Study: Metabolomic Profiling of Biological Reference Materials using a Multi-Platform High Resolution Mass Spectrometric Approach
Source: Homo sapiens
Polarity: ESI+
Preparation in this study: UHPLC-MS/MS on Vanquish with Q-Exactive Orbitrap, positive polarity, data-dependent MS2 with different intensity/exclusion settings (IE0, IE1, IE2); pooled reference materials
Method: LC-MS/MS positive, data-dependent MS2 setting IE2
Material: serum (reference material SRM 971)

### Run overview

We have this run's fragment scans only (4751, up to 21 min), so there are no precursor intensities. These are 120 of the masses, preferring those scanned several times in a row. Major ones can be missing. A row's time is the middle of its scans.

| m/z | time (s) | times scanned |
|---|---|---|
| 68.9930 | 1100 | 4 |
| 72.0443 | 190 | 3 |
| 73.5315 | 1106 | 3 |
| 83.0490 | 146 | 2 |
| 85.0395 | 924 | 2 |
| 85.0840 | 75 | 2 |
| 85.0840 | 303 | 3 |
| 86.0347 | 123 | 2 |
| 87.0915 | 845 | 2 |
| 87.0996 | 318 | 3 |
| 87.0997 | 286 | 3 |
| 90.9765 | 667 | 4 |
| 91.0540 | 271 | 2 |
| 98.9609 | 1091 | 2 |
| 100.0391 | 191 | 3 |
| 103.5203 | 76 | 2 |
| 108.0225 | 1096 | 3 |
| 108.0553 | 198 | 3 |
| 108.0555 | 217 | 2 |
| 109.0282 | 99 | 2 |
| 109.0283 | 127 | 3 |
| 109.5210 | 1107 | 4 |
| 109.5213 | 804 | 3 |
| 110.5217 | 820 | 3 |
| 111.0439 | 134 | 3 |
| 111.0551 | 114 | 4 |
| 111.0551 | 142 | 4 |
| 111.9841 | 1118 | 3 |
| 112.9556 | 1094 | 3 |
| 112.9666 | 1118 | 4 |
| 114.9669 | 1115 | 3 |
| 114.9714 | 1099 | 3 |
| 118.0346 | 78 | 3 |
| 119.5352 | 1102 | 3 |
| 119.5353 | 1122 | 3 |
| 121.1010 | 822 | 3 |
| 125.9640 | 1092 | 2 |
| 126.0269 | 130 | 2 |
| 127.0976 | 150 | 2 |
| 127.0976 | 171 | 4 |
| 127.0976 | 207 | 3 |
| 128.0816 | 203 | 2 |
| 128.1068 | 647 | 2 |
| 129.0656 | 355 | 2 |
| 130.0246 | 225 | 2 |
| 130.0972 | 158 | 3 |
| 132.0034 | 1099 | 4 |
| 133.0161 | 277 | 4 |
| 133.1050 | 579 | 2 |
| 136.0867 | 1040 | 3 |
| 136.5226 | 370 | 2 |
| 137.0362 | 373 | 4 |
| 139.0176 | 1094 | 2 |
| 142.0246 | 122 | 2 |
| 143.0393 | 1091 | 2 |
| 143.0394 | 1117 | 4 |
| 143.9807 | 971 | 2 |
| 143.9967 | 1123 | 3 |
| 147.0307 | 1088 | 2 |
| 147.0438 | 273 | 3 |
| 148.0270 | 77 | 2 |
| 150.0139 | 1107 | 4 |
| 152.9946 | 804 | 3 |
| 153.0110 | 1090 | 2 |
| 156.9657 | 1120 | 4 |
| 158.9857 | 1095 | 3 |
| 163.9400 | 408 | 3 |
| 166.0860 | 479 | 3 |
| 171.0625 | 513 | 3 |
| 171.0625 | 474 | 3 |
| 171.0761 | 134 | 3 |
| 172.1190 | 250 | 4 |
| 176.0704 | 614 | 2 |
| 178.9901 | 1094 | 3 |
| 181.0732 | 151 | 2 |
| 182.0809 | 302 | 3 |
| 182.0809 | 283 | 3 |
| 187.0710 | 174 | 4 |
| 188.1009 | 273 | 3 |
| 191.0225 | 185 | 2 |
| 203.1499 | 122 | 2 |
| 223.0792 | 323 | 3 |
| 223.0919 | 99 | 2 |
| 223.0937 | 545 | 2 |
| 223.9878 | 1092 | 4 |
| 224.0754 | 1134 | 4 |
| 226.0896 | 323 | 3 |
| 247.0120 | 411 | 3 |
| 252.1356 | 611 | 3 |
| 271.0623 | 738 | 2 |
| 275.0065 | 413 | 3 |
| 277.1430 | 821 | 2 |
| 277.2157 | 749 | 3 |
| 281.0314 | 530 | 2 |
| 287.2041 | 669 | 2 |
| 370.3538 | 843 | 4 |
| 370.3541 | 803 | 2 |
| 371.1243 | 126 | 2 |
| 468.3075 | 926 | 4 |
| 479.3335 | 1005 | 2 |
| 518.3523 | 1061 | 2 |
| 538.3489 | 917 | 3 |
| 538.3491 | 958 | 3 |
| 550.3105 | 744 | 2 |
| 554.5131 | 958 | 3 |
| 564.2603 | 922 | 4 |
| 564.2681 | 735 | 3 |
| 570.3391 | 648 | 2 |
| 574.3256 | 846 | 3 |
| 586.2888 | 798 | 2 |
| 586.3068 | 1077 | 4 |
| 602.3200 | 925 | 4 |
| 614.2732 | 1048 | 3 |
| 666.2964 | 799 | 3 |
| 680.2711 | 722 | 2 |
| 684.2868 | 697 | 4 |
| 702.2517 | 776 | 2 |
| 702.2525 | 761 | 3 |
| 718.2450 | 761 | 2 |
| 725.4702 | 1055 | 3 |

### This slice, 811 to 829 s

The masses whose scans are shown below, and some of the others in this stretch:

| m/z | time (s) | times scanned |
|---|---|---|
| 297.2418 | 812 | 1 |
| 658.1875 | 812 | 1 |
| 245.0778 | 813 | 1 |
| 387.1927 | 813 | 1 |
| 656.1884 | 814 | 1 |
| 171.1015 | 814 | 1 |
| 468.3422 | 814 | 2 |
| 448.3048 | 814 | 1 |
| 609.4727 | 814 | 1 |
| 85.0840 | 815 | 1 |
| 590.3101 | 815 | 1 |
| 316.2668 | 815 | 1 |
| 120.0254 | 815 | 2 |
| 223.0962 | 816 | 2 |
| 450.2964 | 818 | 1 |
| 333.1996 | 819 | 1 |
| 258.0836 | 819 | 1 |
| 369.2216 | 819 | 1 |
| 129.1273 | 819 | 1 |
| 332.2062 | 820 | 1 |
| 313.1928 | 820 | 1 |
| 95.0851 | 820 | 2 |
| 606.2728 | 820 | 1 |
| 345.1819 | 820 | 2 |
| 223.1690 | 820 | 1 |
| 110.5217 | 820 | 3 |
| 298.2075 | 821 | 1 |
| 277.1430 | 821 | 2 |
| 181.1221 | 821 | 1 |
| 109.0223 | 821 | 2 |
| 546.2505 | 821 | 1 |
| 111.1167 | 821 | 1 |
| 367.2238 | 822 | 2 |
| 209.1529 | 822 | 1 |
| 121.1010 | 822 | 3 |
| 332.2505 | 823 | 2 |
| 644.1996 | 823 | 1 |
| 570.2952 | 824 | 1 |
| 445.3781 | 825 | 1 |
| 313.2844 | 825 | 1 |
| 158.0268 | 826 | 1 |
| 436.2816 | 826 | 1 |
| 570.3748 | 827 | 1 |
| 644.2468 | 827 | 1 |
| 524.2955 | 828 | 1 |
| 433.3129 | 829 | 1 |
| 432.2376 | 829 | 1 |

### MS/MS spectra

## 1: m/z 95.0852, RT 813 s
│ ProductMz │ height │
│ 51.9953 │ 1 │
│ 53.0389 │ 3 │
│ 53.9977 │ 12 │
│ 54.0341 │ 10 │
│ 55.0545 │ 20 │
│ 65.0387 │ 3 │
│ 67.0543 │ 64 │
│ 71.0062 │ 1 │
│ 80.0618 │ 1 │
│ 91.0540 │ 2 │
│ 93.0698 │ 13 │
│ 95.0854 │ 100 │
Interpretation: Ion formula C7H11+; adduct and structure open. (p = 1.00).
Peak assignments:
- 53.0389 C4H5+ loss of C3H6
- 55.0545 C4H7+ loss of C3H4
- 67.0543 C5H7+ loss of C2H4
- 95.0854 C7H11+ precursor

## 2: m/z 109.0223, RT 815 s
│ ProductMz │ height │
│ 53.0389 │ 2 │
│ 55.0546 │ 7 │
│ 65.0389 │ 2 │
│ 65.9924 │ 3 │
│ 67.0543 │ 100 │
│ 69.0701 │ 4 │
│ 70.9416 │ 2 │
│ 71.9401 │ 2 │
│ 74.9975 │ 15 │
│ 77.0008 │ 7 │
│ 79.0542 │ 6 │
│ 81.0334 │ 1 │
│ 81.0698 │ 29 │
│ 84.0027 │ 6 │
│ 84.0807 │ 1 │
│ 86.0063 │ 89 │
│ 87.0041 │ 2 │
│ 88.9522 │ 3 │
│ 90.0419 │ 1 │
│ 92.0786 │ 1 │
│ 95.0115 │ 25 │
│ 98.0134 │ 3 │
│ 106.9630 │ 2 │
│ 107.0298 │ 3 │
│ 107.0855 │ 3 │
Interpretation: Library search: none. No confident formula.

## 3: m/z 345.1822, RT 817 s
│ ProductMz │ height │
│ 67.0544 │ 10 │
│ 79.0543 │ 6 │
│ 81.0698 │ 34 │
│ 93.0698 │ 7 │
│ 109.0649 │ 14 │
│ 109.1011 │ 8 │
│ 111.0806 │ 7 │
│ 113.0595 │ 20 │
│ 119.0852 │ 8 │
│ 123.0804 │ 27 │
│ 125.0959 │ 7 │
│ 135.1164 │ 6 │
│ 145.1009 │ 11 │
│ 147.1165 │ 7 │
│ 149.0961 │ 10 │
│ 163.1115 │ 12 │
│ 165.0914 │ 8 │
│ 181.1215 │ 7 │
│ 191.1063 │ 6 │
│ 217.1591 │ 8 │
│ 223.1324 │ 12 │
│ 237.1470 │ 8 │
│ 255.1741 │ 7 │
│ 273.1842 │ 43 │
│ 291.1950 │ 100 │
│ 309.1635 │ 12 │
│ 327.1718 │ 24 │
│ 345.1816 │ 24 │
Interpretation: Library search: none. Candidate ion formulas, none certain: C18H30ClO4+ 0.13. Precursor loses H2O to 327.1718. Small ions: 165.0914 C10H13O2+, 163.1115 C11H15O+, 149.0961 C10H13O+, 147.1165 C11H15+, 145.1009 C11H13+, 135.1164 C10H15+, 125.0959 C8H13O+, 123.0804 C8H11O+, 119.0852 C9H11+, 113.0595 C6H9O2+, 111.0806 C7H11O+, 109.1011 C8H13+, 109.0649 C7H9O+, 93.0698 C7H9+, 81.0698 C6H9+, 79.0543 C6H7+, 67.0544 C5H7+.

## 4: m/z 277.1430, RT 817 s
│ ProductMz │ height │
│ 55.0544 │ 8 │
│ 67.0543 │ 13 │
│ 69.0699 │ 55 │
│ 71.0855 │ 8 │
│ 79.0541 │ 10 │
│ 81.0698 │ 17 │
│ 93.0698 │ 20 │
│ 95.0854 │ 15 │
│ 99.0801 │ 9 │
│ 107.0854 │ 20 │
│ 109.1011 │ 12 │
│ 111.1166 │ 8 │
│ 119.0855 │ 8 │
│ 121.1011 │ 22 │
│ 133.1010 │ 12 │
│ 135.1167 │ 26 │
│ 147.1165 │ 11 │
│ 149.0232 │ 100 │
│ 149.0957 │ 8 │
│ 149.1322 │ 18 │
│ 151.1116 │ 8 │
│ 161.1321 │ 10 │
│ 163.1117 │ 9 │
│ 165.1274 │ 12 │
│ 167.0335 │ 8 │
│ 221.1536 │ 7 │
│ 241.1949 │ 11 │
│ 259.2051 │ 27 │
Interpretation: Ion formula C16H21O4+; adduct and structure open. (p = 0.98).
Peak assignments:
- 55.0544 C4H7+
- 67.0543 C5H7+
- 69.0699 C5H9+
- 71.0855 C5H11+
- 79.0541 C6H7+ loss of C10H14O4
- 81.0698 C6H9+ loss of C10H12O4
- 93.0698 C7H9+ loss of C9H12O4
- 95.0854 C7H11+ loss of C9H10O4
- 99.0801 C6H11O+ loss of C10H10O3
- 107.0854 C8H11+ loss of C8H10O4
- 109.1011 C8H13+ loss of C8H8O4
- 111.1166 C8H15+ loss of C8H6O4
- 119.0855 C9H11+ loss of C7H10O4
- 121.1011 C9H13+ loss of C7H8O4
- 133.1010 C10H13+ loss of C6H8O4
- 135.1167 C10H15+ loss of C6H6O4
- 147.1165 C11H15+ loss of C5H6O4
- 149.0232 C8H5O3+ loss of C8H16O
- 149.0957 C10H13O+ loss of C6H8O3
- 149.1322 C11H17+ loss of C5H4O4
- 151.1116 C10H15O+ loss of C6H6O3
- 161.1321 C12H17+ loss of C4H4O4
- 163.1117 C11H15O+ loss of C5H6O3
- 165.1274 C11H17O+ loss of C5H4O3
- 167.0335 C8H7O4+ loss of C8H14
- 221.1536 C14H21O2+ loss of C2O2

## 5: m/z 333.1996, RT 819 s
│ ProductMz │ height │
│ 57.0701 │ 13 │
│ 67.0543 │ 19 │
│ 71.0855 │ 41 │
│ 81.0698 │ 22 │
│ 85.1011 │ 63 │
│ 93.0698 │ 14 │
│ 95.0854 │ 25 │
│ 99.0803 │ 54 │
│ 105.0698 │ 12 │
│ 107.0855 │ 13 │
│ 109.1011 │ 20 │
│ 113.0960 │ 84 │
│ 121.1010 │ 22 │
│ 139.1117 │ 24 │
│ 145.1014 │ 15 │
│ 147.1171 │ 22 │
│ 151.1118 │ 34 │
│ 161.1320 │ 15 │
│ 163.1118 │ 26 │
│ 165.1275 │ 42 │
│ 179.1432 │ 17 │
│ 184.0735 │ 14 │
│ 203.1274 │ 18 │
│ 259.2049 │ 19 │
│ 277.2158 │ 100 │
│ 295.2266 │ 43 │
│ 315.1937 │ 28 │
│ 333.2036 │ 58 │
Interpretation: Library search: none. No confident formula. Small ions: 165.1275 C11H17O+, 163.1118 C11H15O+, 161.1320 C12H17+, 151.1118 C10H15O+, 147.1171 C11H15+, 145.1014 C11H13+, 139.1117 C9H15O+, 121.1010 C9H13+, 113.0960 C7H13O+, 109.1011 C8H13+, 107.0855 C8H11+, 105.0698 C8H9+, 99.0803 C6H11O+, 95.0854 C7H11+, 93.0698 C7H9+, 85.1011 C6H13+, 81.0698 C6H9+, 71.0855 C5H11+, 67.0543 C5H7+, 57.0701 C4H9+.

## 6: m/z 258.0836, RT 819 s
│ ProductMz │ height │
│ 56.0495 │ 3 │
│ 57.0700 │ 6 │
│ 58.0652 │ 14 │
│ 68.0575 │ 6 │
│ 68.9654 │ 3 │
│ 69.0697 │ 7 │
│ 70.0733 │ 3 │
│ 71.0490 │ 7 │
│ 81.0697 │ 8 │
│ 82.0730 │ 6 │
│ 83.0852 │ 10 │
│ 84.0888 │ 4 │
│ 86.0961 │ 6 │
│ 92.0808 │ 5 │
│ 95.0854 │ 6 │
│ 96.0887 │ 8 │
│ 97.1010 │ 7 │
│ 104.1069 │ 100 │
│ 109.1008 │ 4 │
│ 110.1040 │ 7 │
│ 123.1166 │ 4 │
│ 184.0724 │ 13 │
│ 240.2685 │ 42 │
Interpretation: Ion formula probably C15H13O4+. The selected precursor is its M+1 isotope peak.

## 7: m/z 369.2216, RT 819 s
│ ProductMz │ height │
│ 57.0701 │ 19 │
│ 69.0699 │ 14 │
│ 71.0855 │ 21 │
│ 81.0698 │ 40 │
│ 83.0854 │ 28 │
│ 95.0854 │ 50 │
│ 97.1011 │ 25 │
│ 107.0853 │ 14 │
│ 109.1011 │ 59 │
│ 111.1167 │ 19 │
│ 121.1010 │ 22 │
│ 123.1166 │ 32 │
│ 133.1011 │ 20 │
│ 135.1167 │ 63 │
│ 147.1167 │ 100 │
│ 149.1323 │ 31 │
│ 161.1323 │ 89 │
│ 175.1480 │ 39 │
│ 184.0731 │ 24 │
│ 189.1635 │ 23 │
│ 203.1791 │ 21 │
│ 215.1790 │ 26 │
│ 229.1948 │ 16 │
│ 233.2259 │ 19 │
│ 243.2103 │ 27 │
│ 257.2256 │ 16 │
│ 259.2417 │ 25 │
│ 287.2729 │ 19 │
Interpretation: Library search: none. Candidate ion formulas, none certain: C27H29O+ 0.15. Small ions: 161.1323 C12H17+, 149.1323 C11H17+, 147.1167 C11H15+, 135.1167 C10H15+, 133.1011 C10H13+, 123.1166 C9H15+, 121.1010 C9H13+, 111.1167 C8H15+, 109.1011 C8H13+, 107.0853 C8H11+, 97.1011 C7H13+, 95.0854 C7H11+, 83.0854 C6H11+, 81.0698 C6H9+, 71.0855 C5H11+, 69.0699 C5H9+, 57.0701 C4H9+.

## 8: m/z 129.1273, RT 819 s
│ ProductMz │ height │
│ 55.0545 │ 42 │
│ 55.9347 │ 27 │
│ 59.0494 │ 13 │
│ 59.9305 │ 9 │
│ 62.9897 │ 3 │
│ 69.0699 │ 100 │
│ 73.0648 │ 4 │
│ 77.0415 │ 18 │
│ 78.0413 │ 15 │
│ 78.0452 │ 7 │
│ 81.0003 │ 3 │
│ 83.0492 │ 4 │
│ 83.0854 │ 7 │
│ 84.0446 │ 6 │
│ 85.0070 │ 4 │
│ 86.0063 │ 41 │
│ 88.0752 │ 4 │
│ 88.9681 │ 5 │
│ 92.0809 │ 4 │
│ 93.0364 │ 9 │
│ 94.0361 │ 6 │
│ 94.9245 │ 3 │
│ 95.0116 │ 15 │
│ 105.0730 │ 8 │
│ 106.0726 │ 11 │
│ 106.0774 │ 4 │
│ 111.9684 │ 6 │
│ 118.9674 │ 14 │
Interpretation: Ion C8H17O+, likely [M+H]+ of C8H16O; structure open. (p = 0.97).
Peak assignments:
- 55.0545 C4H7+ loss of C4H10O
- 59.0494 C3H7O+ loss of C5H10
- 69.0699 C5H9+ loss of C3H8O
- 73.0648 C4H9O+ loss of C4H8
- 83.0854 C6H11+ loss of C2H6O

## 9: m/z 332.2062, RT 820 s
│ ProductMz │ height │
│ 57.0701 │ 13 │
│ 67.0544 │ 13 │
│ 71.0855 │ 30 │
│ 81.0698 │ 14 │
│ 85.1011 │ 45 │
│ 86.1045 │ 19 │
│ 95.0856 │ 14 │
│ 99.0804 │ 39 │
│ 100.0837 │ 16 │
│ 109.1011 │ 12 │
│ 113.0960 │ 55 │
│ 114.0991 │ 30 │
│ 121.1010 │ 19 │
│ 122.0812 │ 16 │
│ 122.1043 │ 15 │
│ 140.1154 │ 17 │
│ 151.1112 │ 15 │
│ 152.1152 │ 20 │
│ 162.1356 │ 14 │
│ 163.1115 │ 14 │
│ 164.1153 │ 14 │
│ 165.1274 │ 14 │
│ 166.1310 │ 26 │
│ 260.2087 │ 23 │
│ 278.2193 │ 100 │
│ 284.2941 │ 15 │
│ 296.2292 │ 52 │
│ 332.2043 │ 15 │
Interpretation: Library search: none. No confident formula. Precursor loses HCl to 296.2292. Small ions: 165.1274 C11H17O+, 122.0812 C4H12NO3+, 121.1010 C9H13+, 113.0960 C7H13O+, 109.1011 C8H13+, 99.0804 C6H11O+, 95.0856 C7H11+, 85.1011 C6H13+, 81.0698 C6H9+, 71.0855 C5H11+, 67.0544 C5H7+, 57.0701 C4H9+.

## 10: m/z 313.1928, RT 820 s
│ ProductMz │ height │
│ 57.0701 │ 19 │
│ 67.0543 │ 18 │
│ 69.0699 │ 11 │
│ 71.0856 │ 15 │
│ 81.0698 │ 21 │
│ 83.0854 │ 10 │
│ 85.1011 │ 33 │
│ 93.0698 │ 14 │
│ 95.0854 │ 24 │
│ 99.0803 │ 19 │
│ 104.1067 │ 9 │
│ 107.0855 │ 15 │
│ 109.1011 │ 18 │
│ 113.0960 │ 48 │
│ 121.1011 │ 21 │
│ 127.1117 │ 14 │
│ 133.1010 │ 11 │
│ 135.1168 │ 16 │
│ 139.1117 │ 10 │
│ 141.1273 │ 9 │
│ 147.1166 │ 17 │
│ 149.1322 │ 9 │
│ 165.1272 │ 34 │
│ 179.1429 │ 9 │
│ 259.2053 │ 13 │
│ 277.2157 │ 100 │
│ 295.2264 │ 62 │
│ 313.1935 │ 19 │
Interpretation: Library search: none. No confident formula. Precursor loses HCl to 277.2157. Small ions: 165.1272 C11H17O+, 149.1322 C11H17+, 147.1166 C11H15+, 141.1273 C9H17O+, 139.1117 C9H15O+, 135.1168 C10H15+, 133.1010 C10H13+, 127.1117 C8H15O+, 121.1011 C9H13+, 113.0960 C7H13O+, 109.1011 C8H13+, 107.0855 C8H11+, 104.1067 C5H14NO+, 99.0803 C6H11O+, 95.0854 C7H11+, 93.0698 C7H9+, 85.1011 C6H13+, 83.0854 C6H11+, 81.0698 C6H9+, 71.0856 C5H11+, 69.0699 C5H9+, 67.0543 C5H7+, 57.0701 C4H9+.

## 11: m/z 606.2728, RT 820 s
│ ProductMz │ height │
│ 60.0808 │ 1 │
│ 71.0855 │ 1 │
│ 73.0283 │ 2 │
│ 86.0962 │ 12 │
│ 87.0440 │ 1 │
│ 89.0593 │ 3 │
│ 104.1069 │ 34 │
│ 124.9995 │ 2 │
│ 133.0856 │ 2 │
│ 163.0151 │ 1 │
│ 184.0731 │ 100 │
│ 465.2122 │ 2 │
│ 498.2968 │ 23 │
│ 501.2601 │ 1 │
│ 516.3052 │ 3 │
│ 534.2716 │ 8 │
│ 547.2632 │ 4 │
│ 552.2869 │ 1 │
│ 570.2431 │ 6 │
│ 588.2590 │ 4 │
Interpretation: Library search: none. No confident formula. Small ions: 104.1069 C5H14NO+, 86.0962 C5H12N+.

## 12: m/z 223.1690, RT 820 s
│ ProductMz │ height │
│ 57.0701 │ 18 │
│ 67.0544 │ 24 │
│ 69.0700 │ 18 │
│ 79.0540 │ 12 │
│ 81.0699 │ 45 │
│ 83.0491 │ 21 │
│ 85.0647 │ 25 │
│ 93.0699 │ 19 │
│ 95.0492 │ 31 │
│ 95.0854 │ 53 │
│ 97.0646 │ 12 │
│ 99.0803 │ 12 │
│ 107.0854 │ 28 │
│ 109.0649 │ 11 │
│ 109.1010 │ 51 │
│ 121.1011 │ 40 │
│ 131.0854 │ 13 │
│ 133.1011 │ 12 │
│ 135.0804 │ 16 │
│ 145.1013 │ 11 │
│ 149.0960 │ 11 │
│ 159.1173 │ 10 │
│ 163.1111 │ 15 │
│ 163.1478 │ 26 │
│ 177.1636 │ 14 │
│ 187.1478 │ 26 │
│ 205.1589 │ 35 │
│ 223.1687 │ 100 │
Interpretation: Ion formula C14H23O2+; adduct and structure open. (p = 1.00).
Peak assignments:
- 57.0701 C4H9+ loss of C10H14O2
- 67.0544 C5H7+ loss of C9H16O2
- 69.0700 C5H9+ loss of C9H14O2
- 79.0540 C6H7+ loss of C8H16O2
- 81.0699 C6H9+ loss of C8H14O2
- 83.0491 C5H7O+ loss of C9H16O
- 85.0647 C5H9O+ loss of C9H14O
- 93.0699 C7H9+ loss of C7H14O2
- 95.0492 C6H7O+ loss of C8H16O
- 95.0854 C7H11+ loss of C7H12O2
- 97.0646 C6H9O+ loss of C8H14O
- 99.0803 C6H11O+ loss of C8H12O
- 107.0854 C8H11+ loss of C6H12O2
- 109.0649 C7H9O+ loss of C7H14O
- 109.1010 C8H13+ loss of C6H10O2
- 121.1011 C9H13+ loss of C5H10O2
- 133.1011 C10H13+ loss of C4H10O2
- 135.0804 C9H11O+ loss of C5H12O
- 145.1013 C11H13+
- 149.0960 C10H13O+ loss of C4H10O
- 159.1173 C12H15+
- 163.1111 C11H15O+ loss of C3H8O
- 163.1478 C12H19+ loss of C2H4O2
- 177.1636 C13H21+ loss of CH2O2
- 187.1478 C14H19+ loss of 2 H2O
- 205.1589 C14H21O+ loss of H2O
- 223.1687 C14H23O2+ precursor

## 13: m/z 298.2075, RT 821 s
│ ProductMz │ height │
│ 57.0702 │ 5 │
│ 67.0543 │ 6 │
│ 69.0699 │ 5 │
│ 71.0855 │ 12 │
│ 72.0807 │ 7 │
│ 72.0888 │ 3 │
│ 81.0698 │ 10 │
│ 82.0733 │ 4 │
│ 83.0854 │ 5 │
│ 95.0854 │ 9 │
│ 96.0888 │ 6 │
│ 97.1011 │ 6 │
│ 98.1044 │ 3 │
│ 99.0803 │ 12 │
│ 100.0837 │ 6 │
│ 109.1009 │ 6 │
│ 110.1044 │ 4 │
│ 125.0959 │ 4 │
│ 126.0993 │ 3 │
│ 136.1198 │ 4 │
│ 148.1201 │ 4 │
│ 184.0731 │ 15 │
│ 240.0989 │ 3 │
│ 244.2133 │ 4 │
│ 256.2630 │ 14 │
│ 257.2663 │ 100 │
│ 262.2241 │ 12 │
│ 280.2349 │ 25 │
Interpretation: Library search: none. No confident formula. Small ions: 97.1011 C7H13+, 95.0854 C7H11+, 81.0698 C6H9+, 72.0807 C4H10N+, 71.0855 C5H11+, 67.0543 C5H7+, 57.0702 C4H9+.

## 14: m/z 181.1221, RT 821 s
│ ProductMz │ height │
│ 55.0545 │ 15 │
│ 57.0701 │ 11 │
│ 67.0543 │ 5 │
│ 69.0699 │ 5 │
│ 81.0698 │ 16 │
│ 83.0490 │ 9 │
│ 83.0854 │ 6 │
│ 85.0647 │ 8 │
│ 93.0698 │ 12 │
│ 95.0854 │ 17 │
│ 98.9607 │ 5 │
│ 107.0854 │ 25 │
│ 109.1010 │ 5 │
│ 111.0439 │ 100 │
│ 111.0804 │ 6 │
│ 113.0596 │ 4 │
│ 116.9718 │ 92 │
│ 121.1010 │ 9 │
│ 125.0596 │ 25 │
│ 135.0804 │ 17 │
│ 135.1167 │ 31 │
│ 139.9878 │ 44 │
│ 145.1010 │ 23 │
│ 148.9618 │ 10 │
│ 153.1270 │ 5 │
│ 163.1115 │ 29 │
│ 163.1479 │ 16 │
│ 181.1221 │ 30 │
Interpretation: Ion C11H17O2+, likely [M+H]+ of C11H16O2; structure open. (p = 0.83).
Peak assignments:
- 55.0545 C4H7+ loss of C7H10O2
- 57.0701 C4H9+ loss of C7H8O2
- 67.0543 C5H7+ loss of C6H10O2
- 69.0699 C5H9+ loss of C6H8O2
- 81.0698 C6H9+ loss of C5H8O2
- 83.0490 C5H7O+ loss of C6H10O
- 83.0854 C6H11+ loss of C5H6O2
- 85.0647 C5H9O+ loss of C6H8O
- 93.0698 C7H9+ loss of C4H8O2
- 95.0854 C7H11+ loss of C4H6O2
- 107.0854 C8H11+ loss of C3H6O2
- 109.1010 C8H13+ loss of C3H4O2
- 111.0439 C6H7O2+ loss of C5H10
- 111.0804 C7H11O+ loss of C4H6O
- 113.0596 C6H9O2+ loss of C5H8
- 121.1010 C9H13+ loss of C2H4O2
- 125.0596 C7H9O2+ loss of C4H8
- 135.0804 C9H11O+ loss of C2H6O
- 135.1167 C10H15+ loss of CH2O2
- 145.1010 C11H13+ loss of 2 H2O
- 153.1270 C10H17O+ loss of CO
- 163.1115 C11H15O+ loss of H2O
- 181.1221 C11H17O2+ precursor

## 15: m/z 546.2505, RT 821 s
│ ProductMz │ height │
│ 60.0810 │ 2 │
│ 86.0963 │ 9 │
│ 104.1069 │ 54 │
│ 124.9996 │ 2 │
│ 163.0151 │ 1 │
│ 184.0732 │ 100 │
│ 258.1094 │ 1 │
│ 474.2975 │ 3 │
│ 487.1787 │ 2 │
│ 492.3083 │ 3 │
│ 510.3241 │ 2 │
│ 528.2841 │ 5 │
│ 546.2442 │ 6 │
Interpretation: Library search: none. Candidate ion formulas, none certain: C23H41NNaO12+ 0.40. Small ions: 104.1069 C5H14NO+, 86.0963 C5H12N+.

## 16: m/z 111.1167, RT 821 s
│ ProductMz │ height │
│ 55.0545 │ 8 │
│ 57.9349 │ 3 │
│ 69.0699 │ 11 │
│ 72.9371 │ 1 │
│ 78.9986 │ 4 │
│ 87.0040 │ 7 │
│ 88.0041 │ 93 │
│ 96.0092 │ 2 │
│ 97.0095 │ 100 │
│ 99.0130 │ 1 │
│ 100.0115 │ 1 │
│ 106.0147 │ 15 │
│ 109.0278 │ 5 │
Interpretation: Ion formula C8H15+; adduct and structure open. Another ion of the same compound would help confirm this. Some main peaks are unassigned, so the spectrum may be mixed.

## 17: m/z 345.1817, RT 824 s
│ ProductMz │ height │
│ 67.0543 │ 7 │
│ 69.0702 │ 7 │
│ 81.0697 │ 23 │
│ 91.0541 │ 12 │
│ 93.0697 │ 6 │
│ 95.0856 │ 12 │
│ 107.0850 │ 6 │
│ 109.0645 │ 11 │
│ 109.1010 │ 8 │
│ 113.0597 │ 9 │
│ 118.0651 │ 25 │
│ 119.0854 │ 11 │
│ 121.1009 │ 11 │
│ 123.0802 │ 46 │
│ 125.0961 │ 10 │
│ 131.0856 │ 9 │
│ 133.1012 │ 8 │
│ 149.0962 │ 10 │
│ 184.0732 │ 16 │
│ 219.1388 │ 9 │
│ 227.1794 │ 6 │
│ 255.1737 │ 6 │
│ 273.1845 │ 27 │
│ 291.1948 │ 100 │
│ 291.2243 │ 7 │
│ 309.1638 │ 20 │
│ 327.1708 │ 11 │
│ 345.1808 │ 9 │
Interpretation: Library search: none. No confident formula. Precursor loses H2O to 327.1708. Small ions: 149.0962 C10H13O+, 133.1012 C10H13+, 131.0856 C10H11+, 125.0961 C8H13O+, 123.0802 C8H11O+, 121.1009 C9H13+, 119.0854 C9H11+, 118.0651 C8H8N+, 113.0597 C6H9O2+, 109.1010 C8H13+, 109.0645 C7H9O+, 107.0850 C8H11+, 95.0856 C7H11+, 93.0697 C7H9+, 91.0541 C7H7+, 81.0697 C6H9+, 69.0702 C5H9+, 67.0543 C5H7+.

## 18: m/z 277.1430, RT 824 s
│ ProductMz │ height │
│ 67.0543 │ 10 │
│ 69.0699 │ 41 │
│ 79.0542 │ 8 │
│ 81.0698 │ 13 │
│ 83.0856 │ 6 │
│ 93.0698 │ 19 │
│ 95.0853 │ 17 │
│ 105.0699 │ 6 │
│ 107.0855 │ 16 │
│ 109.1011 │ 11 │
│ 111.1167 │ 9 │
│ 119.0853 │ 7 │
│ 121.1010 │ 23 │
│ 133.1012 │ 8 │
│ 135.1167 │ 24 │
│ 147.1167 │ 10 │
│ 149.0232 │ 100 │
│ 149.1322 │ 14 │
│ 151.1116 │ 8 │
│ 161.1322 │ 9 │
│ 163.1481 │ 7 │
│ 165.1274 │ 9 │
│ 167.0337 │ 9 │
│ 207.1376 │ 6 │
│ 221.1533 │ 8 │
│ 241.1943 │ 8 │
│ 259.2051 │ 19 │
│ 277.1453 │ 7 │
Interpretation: Ion formula C16H21O4+; adduct and structure open. (p = 0.98).
Peak assignments:
- 67.0543 C5H7+
- 69.0699 C5H9+
- 79.0542 C6H7+ loss of C10H14O4
- 81.0698 C6H9+ loss of C10H12O4
- 83.0856 C6H11+ loss of C10H10O4
- 93.0698 C7H9+ loss of C9H12O4
- 95.0853 C7H11+ loss of C9H10O4
- 105.0699 C8H9+ loss of C8H12O4
- 107.0855 C8H11+ loss of C8H10O4
- 109.1011 C8H13+ loss of C8H8O4
- 111.1167 C8H15+ loss of C8H6O4
- 119.0853 C9H11+ loss of C7H10O4
- 121.1010 C9H13+ loss of C7H8O4
- 133.1012 C10H13+ loss of C6H8O4
- 135.1167 C10H15+ loss of C6H6O4
- 147.1167 C11H15+ loss of C5H6O4
- 149.0232 C8H5O3+ loss of C8H16O
- 149.1322 C11H17+ loss of C5H4O4
- 151.1116 C10H15O+ loss of C6H6O3
- 161.1322 C12H17+ loss of C4H4O4
- 163.1481 C12H19+ loss of C4H2O4
- 165.1274 C11H17O+ loss of C5H4O3
- 167.0337 C8H7O4+ loss of C8H14
- 207.1376 C13H19O2+ loss of C3H2O2
- 221.1533 C14H21O2+ loss of C2O2
- 277.1453 C16H21O4+ precursor

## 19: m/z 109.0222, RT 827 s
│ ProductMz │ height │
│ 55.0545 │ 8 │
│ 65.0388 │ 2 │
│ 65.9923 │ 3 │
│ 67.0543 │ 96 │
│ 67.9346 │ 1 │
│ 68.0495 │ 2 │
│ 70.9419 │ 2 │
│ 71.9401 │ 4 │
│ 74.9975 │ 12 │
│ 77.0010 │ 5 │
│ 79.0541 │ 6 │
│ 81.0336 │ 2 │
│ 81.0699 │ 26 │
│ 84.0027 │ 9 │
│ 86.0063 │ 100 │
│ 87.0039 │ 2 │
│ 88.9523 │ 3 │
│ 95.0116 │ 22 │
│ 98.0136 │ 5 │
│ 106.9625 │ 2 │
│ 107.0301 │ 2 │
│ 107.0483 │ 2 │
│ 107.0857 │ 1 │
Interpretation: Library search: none. No confident formula.

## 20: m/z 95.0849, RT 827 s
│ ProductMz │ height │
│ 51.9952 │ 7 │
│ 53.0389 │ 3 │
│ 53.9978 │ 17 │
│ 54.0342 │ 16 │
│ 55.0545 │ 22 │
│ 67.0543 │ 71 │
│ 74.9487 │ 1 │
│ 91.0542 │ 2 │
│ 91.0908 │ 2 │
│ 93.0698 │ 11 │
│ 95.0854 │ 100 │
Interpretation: Ion formula probably C7H11+. This scan alone may not settle the call. (p = 0.88).
Peak assignments:
- 55.0545 C4H7+ loss of C3H4
- 67.0543 C5H7+ loss of C2H4
- 95.0854 C7H11+ precursor

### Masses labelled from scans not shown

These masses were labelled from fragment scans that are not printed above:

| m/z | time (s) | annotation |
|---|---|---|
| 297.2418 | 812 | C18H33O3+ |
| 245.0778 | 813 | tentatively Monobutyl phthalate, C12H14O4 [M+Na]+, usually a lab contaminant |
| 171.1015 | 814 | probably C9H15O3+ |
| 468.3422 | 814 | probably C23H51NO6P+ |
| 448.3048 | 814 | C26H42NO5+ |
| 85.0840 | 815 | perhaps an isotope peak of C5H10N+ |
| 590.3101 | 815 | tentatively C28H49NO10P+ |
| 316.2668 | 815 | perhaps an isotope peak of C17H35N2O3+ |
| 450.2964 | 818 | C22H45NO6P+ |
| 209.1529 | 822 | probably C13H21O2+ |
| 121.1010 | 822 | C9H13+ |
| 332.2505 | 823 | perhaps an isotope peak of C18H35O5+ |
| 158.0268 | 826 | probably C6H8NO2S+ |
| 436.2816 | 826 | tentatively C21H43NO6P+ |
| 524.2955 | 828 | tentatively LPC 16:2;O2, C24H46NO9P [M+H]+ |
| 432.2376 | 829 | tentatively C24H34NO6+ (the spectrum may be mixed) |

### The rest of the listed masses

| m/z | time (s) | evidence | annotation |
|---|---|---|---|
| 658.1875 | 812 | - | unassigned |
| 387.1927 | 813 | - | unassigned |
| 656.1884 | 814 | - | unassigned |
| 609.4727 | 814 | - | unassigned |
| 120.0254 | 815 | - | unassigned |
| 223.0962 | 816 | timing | probably [M+H]+ of the molecule that gives 245.0778 (tentatively Monobutyl phthalate), usually a lab contaminant |
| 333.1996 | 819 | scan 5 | unassigned |
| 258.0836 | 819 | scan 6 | perhaps an isotope peak of C15H13O4+ |
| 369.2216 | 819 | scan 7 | unassigned |
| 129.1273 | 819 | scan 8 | probably C8H16O [M+H]+ |
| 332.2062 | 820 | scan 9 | unassigned |
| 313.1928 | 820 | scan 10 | unassigned |
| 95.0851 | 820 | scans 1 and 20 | C7H11+ |
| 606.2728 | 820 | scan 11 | unassigned |
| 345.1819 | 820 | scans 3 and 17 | unassigned |
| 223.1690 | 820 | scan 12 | C14H23O2+ |
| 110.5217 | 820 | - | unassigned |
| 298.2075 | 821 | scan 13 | unassigned |
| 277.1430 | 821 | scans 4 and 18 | C16H21O4+ |
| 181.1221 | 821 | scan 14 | probably C11H16O2 [M+H]+ |
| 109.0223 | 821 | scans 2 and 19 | unassigned |
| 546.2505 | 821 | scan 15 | unassigned |
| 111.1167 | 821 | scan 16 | probably C8H15+ (the spectrum may be mixed) |
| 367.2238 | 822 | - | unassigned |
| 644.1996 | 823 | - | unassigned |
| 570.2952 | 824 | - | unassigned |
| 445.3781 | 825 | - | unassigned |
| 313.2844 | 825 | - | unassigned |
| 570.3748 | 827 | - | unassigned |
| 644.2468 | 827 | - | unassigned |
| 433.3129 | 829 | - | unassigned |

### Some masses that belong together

- At 813 s, 2 masses probably come from one molecule, tentatively Monobutyl phthalate (C12H14O4), usually a lab contaminant: 245.0778 [M+Na]+ and 223.0962 [M+H]+.